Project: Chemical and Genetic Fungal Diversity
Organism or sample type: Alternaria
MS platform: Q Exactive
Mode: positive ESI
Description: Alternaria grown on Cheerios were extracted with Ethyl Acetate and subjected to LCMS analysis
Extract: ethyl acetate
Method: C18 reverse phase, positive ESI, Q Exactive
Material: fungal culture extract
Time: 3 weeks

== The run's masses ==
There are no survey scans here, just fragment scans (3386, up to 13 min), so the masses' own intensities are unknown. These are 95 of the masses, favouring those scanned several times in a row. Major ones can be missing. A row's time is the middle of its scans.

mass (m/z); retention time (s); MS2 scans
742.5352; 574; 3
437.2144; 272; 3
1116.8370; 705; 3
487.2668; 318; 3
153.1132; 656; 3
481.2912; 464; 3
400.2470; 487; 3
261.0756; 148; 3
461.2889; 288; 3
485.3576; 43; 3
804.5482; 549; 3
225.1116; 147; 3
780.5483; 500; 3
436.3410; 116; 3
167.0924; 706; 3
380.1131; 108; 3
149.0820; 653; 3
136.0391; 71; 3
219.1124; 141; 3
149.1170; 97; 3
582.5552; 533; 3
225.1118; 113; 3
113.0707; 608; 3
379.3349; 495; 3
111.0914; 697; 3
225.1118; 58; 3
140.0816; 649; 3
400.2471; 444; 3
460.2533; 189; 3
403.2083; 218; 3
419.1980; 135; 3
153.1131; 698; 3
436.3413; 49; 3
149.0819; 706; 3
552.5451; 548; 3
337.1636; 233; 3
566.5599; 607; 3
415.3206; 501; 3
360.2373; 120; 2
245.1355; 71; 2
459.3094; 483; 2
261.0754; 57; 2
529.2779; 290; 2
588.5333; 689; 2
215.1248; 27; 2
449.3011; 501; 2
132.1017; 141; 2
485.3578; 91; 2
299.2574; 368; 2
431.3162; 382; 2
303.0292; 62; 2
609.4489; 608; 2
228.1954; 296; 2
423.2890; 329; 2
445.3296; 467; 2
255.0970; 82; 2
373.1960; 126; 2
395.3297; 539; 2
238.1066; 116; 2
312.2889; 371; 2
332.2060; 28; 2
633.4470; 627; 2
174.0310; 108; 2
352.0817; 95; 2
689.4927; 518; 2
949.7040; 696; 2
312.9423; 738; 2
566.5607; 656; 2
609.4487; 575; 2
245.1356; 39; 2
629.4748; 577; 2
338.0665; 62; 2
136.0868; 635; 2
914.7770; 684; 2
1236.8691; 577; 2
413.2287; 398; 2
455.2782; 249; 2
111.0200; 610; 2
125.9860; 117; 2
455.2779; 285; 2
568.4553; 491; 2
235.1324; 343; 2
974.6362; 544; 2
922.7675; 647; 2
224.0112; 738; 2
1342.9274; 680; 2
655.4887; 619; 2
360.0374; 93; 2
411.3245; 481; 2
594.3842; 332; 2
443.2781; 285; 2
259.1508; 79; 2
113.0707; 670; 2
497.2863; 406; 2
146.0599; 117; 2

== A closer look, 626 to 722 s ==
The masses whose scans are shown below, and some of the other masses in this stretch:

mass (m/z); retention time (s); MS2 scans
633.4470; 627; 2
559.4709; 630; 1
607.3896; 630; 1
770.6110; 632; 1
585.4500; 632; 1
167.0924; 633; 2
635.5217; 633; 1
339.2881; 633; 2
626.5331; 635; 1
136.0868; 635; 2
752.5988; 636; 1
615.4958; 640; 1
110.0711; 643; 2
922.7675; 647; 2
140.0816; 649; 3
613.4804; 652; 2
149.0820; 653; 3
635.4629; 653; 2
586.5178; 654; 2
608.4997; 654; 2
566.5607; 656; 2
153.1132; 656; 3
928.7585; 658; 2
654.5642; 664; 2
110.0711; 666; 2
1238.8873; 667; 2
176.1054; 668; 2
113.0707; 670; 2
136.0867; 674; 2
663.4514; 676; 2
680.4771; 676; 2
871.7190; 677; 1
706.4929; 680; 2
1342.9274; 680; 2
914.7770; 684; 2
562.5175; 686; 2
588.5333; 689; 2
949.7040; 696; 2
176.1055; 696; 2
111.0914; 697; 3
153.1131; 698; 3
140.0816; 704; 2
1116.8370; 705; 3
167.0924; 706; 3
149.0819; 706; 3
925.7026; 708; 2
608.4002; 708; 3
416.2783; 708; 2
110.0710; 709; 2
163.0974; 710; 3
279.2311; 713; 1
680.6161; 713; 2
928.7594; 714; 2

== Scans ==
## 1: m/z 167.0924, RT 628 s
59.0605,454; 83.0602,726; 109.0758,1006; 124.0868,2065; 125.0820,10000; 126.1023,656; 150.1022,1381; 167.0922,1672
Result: C7H11N4O+; most likely C7H10N4O as [M+H]+. No structure assigned. Estimated probability 0.93. Likely class: Organonitrogen compounds.
Fragment ions:
167.0922 = precursor
125.0820 = C5H9N4+ loss of C2H2O
124.0868 = C6H10N3+ loss of HNCO
109.0758 = C6H9N2+ loss of CH2N2O
83.0602 = C4H7N2+ loss of C3H4N2O
59.0605 = C2H7N2+ loss of C5H4N2O
Possible structures for C7H10N4O [M+H]+ (probability):
0.06 CC(=O)Nc1nc(C)nc(C)n1 (in silico)
0.05 CC(=O)Nc1nnc(C)c(C)n1 (in silico)
0.04 N-[6-(methylamino)pyrimidin-4-yl]acetamide, CNc1cc(NC(C)=O)ncn1
0.85 not listed

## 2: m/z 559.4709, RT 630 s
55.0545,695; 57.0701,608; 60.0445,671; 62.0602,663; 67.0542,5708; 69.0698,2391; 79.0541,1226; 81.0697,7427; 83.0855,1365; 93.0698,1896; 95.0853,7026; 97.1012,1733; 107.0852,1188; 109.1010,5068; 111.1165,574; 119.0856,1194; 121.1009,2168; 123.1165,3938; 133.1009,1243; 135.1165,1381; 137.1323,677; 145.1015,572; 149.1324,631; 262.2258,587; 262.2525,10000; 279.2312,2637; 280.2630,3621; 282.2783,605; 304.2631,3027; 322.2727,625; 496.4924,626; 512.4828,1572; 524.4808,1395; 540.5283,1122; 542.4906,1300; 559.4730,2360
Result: Tentative composition C36H63O4+. Estimated probability 0.82.
Fragment ions:
559.4730 = precursor
279.2312 = C18H31O2+
149.1324 = C11H17+
145.1015 = C11H13+
137.1323 = C10H17+
135.1165 = C10H15+
119.0856 = C9H11+
111.1165 = C8H15+
109.1010 = C8H13+
107.0852 = C8H11+
97.1012 = C7H13+
95.0853 = C7H11+
93.0698 = C7H9+
83.0855 = C6H11+
81.0697 = C6H9+
79.0541 = C6H7+
69.0698 = C5H9+
67.0542 = C5H7+
57.0701 = C4H9+
55.0545 = C4H7+

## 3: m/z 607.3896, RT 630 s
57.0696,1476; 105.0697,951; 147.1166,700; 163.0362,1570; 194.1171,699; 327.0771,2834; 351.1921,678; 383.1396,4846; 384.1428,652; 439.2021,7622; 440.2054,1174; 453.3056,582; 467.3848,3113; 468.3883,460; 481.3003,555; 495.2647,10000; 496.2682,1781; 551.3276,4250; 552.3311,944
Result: C38H56O4P+; most likely C38H55O4P as [M+H]+. No structure assigned. Estimated probability 0.93. Likely class: Organic phosphoric acids and derivatives.
Fragment ions:
551.3276 = C34H48O4P+ loss of C4H8
495.2647 = C30H40O4P+ loss of C8H16
439.2021 = C26H32O4P+ loss of C12H24
383.1396 = C22H24O4P+
327.0771 = C18H16O4P+
147.1166 = C11H15+
105.0697 = C8H9+
57.0696 = C4H9+
Possible structures for C38H55O4P [M+H]+ (probability):
0.15 CC(C)(C)c1ccc(OP(=O)(Oc2ccc(C(C)(C)C)cc2C(C)(C)C)Oc2ccc(C(C)(C)C)cc2C(C)(C)C)cc1 (in silico)
0.14 (2-tert-butylphenyl) bis(2,4-ditert-butylphenyl) phosphate, CC(C)(C)c1ccc(OP(=O)(Oc2ccccc2C(C)(C)C)Oc2ccc(C(C)(C)C)cc2C(C)(C)C)c(C(C)(C)C)c1
0.71 not listed

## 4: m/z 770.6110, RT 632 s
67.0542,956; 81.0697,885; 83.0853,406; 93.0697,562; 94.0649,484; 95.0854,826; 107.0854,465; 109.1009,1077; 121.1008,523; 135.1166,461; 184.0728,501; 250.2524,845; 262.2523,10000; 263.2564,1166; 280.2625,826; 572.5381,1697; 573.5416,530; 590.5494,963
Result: C44H84NO9+; most likely C44H83NO9 as [M+H]+. No structure assigned. Estimated probability 0.99. Likely class: Sphingolipids.
Fragment ions:
590.5494 = C38H72NO3+ loss of C6H12O6
572.5381 = C38H70NO2+ loss of C6H14O7
280.2625 = C18H34NO+
262.2523 = C18H32N+
250.2524 = C17H32N+
135.1166 = C10H15+
109.1009 = C8H13+
107.0854 = C8H11+
95.0854 = C7H11+
94.0649 = C6H8N+
93.0697 = C7H9+
83.0853 = C6H11+
81.0697 = C6H9+
67.0542 = C5H7+

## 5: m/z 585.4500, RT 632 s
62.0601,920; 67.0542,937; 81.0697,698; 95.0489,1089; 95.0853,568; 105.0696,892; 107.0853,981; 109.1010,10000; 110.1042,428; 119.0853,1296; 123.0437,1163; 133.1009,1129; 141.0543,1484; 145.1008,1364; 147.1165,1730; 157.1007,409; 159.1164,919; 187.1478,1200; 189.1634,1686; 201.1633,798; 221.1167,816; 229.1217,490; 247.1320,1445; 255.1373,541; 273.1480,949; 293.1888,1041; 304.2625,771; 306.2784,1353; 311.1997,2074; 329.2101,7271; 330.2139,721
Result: Tentative composition C37H61O5+. Estimated probability 0.81.
Fragment ions:
329.2101 = C21H29O3+
311.1997 = C21H27O2+
293.1888 = C21H25O+
273.1480 = C17H21O3+
255.1373 = C17H19O2+
247.1320 = C15H19O3+
229.1217 = C15H17O2+
221.1167 = C13H17O3+
201.1633 = C15H21+
189.1634 = C14H21+
187.1478 = C14H19+
159.1164 = C12H15+
157.1007 = C12H13+
147.1165 = C11H15+
145.1008 = C11H13+
141.0543 = C7H9O3+
123.0437 = C7H7O2+
119.0853 = C9H11+
109.1010 = C8H13+
107.0853 = C8H11+
105.0696 = C8H9+
95.0853 = C7H11+
95.0489 = C6H7O+
81.0697 = C6H9+
67.0542 = C5H7+

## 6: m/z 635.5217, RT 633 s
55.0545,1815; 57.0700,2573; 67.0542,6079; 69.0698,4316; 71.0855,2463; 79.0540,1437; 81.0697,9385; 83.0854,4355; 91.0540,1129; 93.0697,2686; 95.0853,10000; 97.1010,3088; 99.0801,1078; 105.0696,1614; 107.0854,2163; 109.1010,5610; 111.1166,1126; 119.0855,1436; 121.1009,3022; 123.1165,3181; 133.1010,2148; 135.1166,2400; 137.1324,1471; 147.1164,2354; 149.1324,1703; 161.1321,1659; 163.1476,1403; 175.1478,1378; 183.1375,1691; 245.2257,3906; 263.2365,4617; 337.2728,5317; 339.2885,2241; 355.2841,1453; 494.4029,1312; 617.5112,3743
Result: C39H71O6+; most likely C39H70O6 as [M+H]+. No structure assigned. This ion alone may not settle the call. Estimated probability 0.78.
Fragment ions:
617.5112 = C39H69O5+ loss of H2O
355.2841 = C21H39O4+
339.2885 = C21H39O3+
337.2728 = C21H37O3+
263.2365 = C18H31O+
245.2257 = C18H29+
183.1375 = C11H19O2+
175.1478 = C13H19+
163.1476 = C12H19+
161.1321 = C12H17+
149.1324 = C11H17+
147.1164 = C11H15+
137.1324 = C10H17+
135.1166 = C10H15+
119.0855 = C9H11+
111.1166 = C8H15+
109.1010 = C8H13+
107.0854 = C8H11+
105.0696 = C8H9+
99.0801 = C6H11O+
97.1010 = C7H13+
95.0853 = C7H11+
93.0697 = C7H9+
91.0540 = C7H7+
83.0854 = C6H11+
81.0697 = C6H9+
79.0540 = C6H7+
71.0855 = C5H11+
69.0698 = C5H9+
67.0542 = C5H7+
57.0700 = C4H9+
55.0545 = C4H7+

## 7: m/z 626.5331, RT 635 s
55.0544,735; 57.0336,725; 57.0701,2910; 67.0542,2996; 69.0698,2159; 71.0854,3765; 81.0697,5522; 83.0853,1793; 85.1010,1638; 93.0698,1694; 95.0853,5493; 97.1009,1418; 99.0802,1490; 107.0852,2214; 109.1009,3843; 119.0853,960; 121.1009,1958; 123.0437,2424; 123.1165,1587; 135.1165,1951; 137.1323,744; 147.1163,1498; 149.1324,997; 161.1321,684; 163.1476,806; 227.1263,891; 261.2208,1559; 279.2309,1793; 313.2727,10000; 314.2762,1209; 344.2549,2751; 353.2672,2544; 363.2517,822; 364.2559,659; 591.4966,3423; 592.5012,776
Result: C37H72NO6+; most likely C37H68O6 as [M+NH4]+. No structure assigned. Estimated probability 0.99. Likely class: Glycerolipids.
Fragment ions:
591.4966 = C37H67O5+ loss of H2O + NH3
353.2672 = C21H37O4+
313.2727 = C19H37O3+
279.2309 = C18H31O2+
261.2208 = C18H29O+
163.1476 = C12H19+
161.1321 = C12H17+
149.1324 = C11H17+
147.1163 = C11H15+
137.1323 = C10H17+
135.1165 = C10H15+
123.0437 = C7H7O2+
119.0853 = C9H11+
109.1009 = C8H13+
107.0852 = C8H11+
99.0802 = C6H11O+
97.1009 = C7H13+
95.0853 = C7H11+
93.0698 = C7H9+
85.1010 = C6H13+
83.0853 = C6H11+
81.0697 = C6H9+
71.0854 = C5H11+
69.0698 = C5H9+
67.0542 = C5H7+
57.0701 = C4H9+
57.0336 = C3H5O+
55.0544 = C4H7+

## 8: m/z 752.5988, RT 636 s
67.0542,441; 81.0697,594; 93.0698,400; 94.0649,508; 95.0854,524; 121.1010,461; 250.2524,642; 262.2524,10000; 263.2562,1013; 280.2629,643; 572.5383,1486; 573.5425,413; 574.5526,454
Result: Comes out with scan 4, and together they fit one molecule, C44H83NO9, as [M+H]+ there and [M+H-H2O]+ here. That would make the ion C44H82NO8+.
Fragment ions:
574.5526 = C38H72NO2+ loss of C6H10O6
572.5383 = C38H70NO2+ loss of C6H12O6
280.2629 = C18H34NO+
262.2524 = C18H32N+
250.2524 = C17H32N+
95.0854 = C7H11+
94.0649 = C6H8N+
93.0698 = C7H9+
81.0697 = C6H9+
67.0542 = C5H7+

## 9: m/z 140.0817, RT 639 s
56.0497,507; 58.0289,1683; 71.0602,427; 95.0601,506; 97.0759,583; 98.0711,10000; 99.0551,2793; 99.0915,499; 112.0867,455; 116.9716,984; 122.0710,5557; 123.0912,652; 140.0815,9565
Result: C6H10N3O+; most likely C6H9N3O as [M+H]+. No structure assigned. Estimated probability 0.85.
Fragment ions:
140.0815 = precursor
122.0710 = C6H8N3+ loss of H2O
112.0867 = C5H10N3+ loss of CO
99.0551 = C4H7N2O+ loss of C2H3N
98.0711 = C4H8N3+ loss of C2H2O
97.0759 = C5H9N2+ loss of HNCO
95.0601 = C5H7N2+ loss of CH3NO
71.0602 = C3H7N2+ loss of C3H3NO
58.0289 = C2H4NO+ loss of C4H6N2
56.0497 = C3H6N+ loss of C3H4N2O

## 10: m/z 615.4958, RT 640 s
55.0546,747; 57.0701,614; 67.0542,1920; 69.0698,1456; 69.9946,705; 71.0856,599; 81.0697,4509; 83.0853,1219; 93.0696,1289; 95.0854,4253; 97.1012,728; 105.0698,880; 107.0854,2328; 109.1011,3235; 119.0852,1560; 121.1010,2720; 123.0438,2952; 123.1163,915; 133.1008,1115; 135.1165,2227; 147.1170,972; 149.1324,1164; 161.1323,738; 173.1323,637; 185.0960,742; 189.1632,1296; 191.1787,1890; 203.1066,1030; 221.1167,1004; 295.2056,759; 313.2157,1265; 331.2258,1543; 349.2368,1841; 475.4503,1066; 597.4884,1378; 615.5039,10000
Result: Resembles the [M+H]+ spectrum of DG 36:6 (m/z 613.4827); the precursor differs by +H2. That gives C39H66O5 ([M+H]+). Treat the relationship as a lead only.
Fragment ions:
615.5039 = precursor
191.1787 = C14H23+
189.1632 = C14H21+
173.1323 = C13H17+
161.1323 = C12H17+
149.1324 = C11H17+
147.1170 = C11H15+
135.1165 = C10H15+
119.0852 = C9H11+
109.1011 = C8H13+
107.0854 = C8H11+
105.0698 = C8H9+
97.1012 = C7H13+
95.0854 = C7H11+
93.0696 = C7H9+
83.0853 = C6H11+
81.0697 = C6H9+
71.0856 = C5H11+
69.0698 = C5H9+
67.0542 = C5H7+
57.0701 = C4H9+
55.0546 = C4H7+

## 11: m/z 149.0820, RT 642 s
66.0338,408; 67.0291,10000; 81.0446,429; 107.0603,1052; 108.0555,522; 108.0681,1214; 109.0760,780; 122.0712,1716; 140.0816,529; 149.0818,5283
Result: Ion formula C7H9N4+; adduct and structure open. Estimated probability 1.00.
Fragment ions:
149.0818 = precursor
122.0712 = C6H8N3+ loss of HCN
109.0760 = C6H9N2+ loss of CN2
108.0681 = C6H8N2+•
108.0555 = C5H6N3+ loss of C2H3N
107.0603 = C6H7N2+ loss of CH2N2
81.0446 = C4H5N2+ loss of C3H4N2
67.0291 = C3H3N2+ loss of C4H6N2
66.0338 = C4H4N+ loss of C3H5N3

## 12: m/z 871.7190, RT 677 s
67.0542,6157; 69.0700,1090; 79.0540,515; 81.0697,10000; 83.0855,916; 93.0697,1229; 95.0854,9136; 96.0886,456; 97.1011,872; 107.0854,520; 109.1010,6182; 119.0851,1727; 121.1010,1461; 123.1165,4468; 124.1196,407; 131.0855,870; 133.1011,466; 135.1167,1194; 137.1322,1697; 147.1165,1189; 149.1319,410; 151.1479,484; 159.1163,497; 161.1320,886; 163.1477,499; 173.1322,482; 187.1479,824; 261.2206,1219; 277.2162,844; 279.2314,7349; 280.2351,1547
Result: Low-mass fragments fit 161.1320 C12H17+, 147.1165 C11H15+, 137.1322 C10H17+, 135.1167 C10H15+, 131.0855 C10H11+, 119.0851 C9H11+, 109.1010 C8H13+, 107.0854 C8H11+, 97.1011 C7H13+, 95.0854 C7H11+, 93.0697 C7H9+, 83.0855 C6H11+, 81.0697 C6H9+, 79.0540 C6H7+, 69.0700 C5H9+, 67.0542 C5H7+.

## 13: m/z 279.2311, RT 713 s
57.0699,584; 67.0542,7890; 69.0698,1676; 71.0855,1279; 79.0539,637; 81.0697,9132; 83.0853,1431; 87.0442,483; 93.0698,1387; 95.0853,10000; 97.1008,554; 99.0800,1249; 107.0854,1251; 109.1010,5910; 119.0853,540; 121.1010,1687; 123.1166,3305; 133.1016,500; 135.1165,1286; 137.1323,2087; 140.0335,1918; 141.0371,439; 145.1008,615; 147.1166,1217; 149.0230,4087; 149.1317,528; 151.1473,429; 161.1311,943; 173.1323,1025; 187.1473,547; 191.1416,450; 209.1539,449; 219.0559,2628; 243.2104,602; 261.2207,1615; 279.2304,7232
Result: Ion formula C18H31O2+; adduct and structure open. Estimated probability 1.00. Likely class: Fatty Acyls. Possibly formed in the source.
Fragment ions:
279.2304 = precursor
261.2207 = C18H29O+ loss of H2O
243.2104 = C18H27+ loss of 2 H2O
209.1539 = C13H21O2+ loss of C5H10
151.1473 = C11H19+ loss of C7H12O2
149.1317 = C11H17+ loss of C7H14O2
147.1166 = C11H15+ loss of C7H16O2
145.1008 = C11H13+
137.1323 = C10H17+ loss of C8H14O2
135.1165 = C10H15+ loss of C8H16O2
119.0853 = C9H11+ loss of C9H20O2
109.1010 = C8H13+ loss of C10H18O2
107.0854 = C8H11+ loss of C10H20O2
99.0800 = C6H11O+ loss of C12H20O
97.1008 = C7H13+ loss of C11H18O2
95.0853 = C7H11+ loss of C11H20O2
93.0698 = C7H9+ loss of C11H22O2
87.0442 = C4H7O2+ loss of C14H24
83.0853 = C6H11+ loss of C12H20O2
81.0697 = C6H9+ loss of C12H22O2
79.0539 = C6H7+
71.0855 = C5H11+
69.0698 = C5H9+
67.0542 = C5H7+
57.0699 = C4H9+

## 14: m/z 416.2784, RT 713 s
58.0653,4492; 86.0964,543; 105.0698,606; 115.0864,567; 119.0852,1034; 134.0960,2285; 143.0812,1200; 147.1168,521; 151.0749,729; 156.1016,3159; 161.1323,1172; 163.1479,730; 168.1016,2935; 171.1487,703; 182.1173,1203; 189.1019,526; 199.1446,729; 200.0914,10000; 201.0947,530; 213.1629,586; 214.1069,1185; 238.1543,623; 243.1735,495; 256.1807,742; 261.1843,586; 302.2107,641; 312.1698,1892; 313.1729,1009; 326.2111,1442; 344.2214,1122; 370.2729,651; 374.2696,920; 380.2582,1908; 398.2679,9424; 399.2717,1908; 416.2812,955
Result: C25H38NO4+; most likely C25H37NO4 as [M+H]+. No structure assigned. Estimated probability 0.98.
Fragment ions:
416.2812 = precursor
398.2679 = C25H36NO3+ loss of H2O
380.2582 = C25H34NO2+ loss of 2 H2O
370.2729 = C24H36NO2+ loss of CH2O2
344.2214 = C21H30NO3+ loss of C4H8O
326.2111 = C21H28NO2+ loss of C4H10O2
302.2107 = C19H28NO2+ loss of C6H10O2
261.1843 = C17H25O2+ loss of C8H13NO2
243.1735 = C17H23O+ loss of C8H15NO3
214.1069 = C10H16NO4+
213.1629 = C16H21+
200.0914 = C9H14NO4+
182.1173 = C10H16NO2+
168.1016 = C9H14NO2+
163.1479 = C12H19+
161.1323 = C12H17+
156.1016 = C8H14NO2+
151.0749 = C9H11O2+
147.1168 = C11H15+
134.0960 = C9H12N+
119.0852 = C9H11+
105.0698 = C8H9+
86.0964 = C5H12N+
58.0653 = C3H8N+
Possible structures for C25H37NO4 [M+H]+ (probability):
0.27 CC1CC(C)C2C(C=CC(C3(C)OC3C)C2C(=O)C2=C(O)C(C(C)C)N(C)C2=O)C1
0.73 not listed

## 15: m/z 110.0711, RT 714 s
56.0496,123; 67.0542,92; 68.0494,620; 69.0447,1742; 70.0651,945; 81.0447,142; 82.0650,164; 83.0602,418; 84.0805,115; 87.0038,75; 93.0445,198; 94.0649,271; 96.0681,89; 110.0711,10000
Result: Ion formula C5H8N3+; adduct and structure open. Estimated probability 1.00.
Fragment ions:
110.0711 = precursor
93.0445 = C5H5N2+ loss of NH3
83.0602 = C4H7N2+ loss of HCN
81.0447 = C4H5N2+ loss of CH3N
70.0651 = C4H8N+ loss of CN2
69.0447 = C3H5N2+ loss of C2H3N
68.0494 = C4H6N+ loss of CH2N2
56.0496 = C3H6N+ loss of C2H2N2

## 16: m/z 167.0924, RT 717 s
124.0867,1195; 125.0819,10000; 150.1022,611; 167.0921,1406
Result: C7H11N4O+; most likely C7H10N4O as [M+H]+. No structure assigned. Estimated probability 0.95. Likely class: Organonitrogen compounds.
Fragment ions:
167.0921 = precursor
125.0819 = C5H9N4+ loss of C2H2O
124.0867 = C6H10N3+ loss of HNCO
Possible structures for C7H10N4O [M+H]+ (probability):
0.06 CC(=O)Nc1nc(C)nc(C)n1 (in silico)
0.05 CC(=O)Nc1nnc(C)c(C)n1 (in silico)
0.04 N-[6-(methylamino)pyrimidin-4-yl]acetamide, CNc1cc(NC(C)=O)ncn1
0.85 not listed

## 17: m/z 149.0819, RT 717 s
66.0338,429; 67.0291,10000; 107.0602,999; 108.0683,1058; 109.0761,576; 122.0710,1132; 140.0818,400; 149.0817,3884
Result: Ion formula C7H9N4+; adduct and structure open. Estimated probability 1.00.
Fragment ions:
149.0817 = precursor
122.0710 = C6H8N3+ loss of HCN
109.0761 = C6H9N2+ loss of CN2
108.0683 = C6H8N2+•
107.0602 = C6H7N2+ loss of CH2N2
67.0291 = C3H3N2+ loss of C4H6N2
66.0338 = C4H4N+ loss of C3H5N3

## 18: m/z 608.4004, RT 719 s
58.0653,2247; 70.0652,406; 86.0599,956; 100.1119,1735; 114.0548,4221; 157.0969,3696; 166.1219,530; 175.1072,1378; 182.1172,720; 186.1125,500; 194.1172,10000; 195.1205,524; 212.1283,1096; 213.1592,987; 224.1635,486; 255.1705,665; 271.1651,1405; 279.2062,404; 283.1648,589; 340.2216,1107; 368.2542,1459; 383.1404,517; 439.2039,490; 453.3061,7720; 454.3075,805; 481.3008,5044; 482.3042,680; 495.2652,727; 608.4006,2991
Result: C31H54N5O7+; most likely C31H53N5O7 as [M+H]+. No structure assigned. Estimated probability 1.00. Likely class: Peptidomimetics.
Fragment ions:
608.4006 = precursor
481.3008 = C24H41N4O6+ loss of C7H13NO
453.3061 = C23H41N4O5+ loss of C8H13NO2
368.2542 = C19H34N3O4+
340.2216 = C17H30N3O4+
283.1648 = C14H23N2O4+
279.2062 = C16H27N2O2+
271.1651 = C13H23N2O4+
255.1705 = C13H23N2O3+
224.1635 = C13H22NO2+
213.1592 = C11H21N2O2+
212.1283 = C11H18NO3+
194.1172 = C11H16NO2+
186.1125 = C9H16NO3+
182.1172 = C10H16NO2+
175.1072 = C7H15N2O3+
166.1219 = C10H16NO+
157.0969 = C7H13N2O2+
114.0548 = C5H8NO2+
100.1119 = C6H14N+
86.0599 = C4H8NO+
70.0652 = C4H8N+
58.0653 = C3H8N+
Possible structures for C31H53N5O7 [M+H]+ (probability):
0.07 CCC(C)C1NC(=O)C2CCCN2C(=O)C(C(C)CC)OC(=O)CCNC(=O)C(C)N(C)C(=O)C(C(C)CC)N(C)C1=O
0.06 CCC(C)C1N=C(O)C2CCCN2C(=O)C(CC(C)C)OC(=O)CCN=C(O)C(C)N(C)C(=O)C(C(C)CC)N(C)C1=O
0.87 not listed

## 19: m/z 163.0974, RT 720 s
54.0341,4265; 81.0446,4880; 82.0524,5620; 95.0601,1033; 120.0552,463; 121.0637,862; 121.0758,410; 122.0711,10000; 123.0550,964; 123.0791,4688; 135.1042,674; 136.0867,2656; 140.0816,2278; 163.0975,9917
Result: Ion formula C8H11N4+; adduct and structure open. Estimated probability 1.00.
Fragment ions:
163.0975 = precursor
136.0867 = C7H10N3+ loss of HCN
123.0791 = C6H9N3+•
122.0711 = C6H8N3+ loss of C2H3N
121.0758 = C7H9N2+ loss of CH2N2
120.0552 = C6H6N3+ loss of C2H5N
95.0601 = C5H7N2+ loss of C3H4N2
81.0446 = C4H5N2+ loss of C4H6N2
54.0341 = C3H4N+ loss of C5H7N3

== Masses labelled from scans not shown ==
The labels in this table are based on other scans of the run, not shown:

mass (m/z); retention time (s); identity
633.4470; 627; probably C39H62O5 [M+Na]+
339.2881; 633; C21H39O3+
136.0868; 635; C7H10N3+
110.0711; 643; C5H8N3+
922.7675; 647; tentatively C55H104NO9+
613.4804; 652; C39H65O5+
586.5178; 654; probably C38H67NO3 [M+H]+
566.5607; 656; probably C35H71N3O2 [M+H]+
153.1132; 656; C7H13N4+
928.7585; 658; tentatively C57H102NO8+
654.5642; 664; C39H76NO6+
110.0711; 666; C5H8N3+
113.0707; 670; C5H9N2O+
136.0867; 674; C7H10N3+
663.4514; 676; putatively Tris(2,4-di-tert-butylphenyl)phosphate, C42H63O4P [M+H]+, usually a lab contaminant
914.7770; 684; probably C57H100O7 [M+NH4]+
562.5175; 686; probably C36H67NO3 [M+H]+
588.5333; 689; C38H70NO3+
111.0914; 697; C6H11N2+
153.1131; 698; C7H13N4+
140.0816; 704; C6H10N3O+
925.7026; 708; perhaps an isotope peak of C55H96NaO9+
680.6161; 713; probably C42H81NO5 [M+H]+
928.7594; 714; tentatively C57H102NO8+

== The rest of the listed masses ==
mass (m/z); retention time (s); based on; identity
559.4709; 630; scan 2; tentatively C36H63O4+
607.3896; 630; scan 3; probably C38H55O4P [M+H]+
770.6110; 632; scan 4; probably C44H83NO9 [M+H]+
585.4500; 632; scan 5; tentatively C37H61O5+
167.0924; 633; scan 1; probably C7H10N4O [M+H]+
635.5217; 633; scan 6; probably C39H70O6 [M+H]+
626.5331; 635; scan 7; probably C37H68O6 [M+NH4]+
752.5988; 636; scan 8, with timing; probably [M+H-H2O]+ of the molecule that gives 770.6110 (C44H83NO9)
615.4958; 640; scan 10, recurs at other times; probably C39H66O5 [M+H]+ (perhaps background, or a peak's tail)
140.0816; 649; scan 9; probably C6H9N3O [M+H]+
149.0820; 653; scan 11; C7H9N4+
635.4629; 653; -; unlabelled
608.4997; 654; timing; probably [M+Na]+ of the molecule that gives 586.5178 (C38H67NO3)
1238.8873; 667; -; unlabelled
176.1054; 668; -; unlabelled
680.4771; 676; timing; probably [M+NH4]+ of the molecule that gives 663.4514 (putatively Tris(2,4-di-tert-butylphenyl)phosphate), usually a lab contaminant
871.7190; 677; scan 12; unlabelled
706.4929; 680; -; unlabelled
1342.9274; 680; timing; probably [2M+NH4]+ of the molecule that gives 663.4514 (putatively Tris(2,4-di-tert-butylphenyl)phosphate), usually a lab contaminant
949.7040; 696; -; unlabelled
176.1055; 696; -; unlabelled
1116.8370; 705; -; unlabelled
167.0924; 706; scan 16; probably C7H10N4O [M+H]+
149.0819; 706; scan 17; C7H9N4+
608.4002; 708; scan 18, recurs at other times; probably C31H53N5O7 [M+H]+ (perhaps background, or a peak's tail)
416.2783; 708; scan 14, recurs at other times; probably C25H37NO4 [M+H]+ (perhaps background, or a peak's tail)
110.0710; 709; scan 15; C5H8N3+
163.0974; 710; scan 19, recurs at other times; C8H11N4+ (perhaps background, or a peak's tail)
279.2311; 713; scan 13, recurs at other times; C18H31O2+ (perhaps background, or a peak's tail)

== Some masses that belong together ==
- At 632 s, 2 masses probably come from one molecule, C44H83NO9: 770.6110 [M+H]+ and 752.5988 [M+H-H2O]+.
- At 654 s, 2 masses probably come from one molecule, C38H67NO3: 586.5178 [M+H]+ and 608.4997 [M+Na]+.
- At 676 s, 3 masses probably come from one molecule, putatively Tris(2,4-di-tert-butylphenyl)phosphate (C42H63O4P), usually a lab contaminant: 663.4514 [M+H]+, 680.4771 [M+NH4]+ and 1342.9274 [2M+NH4]+.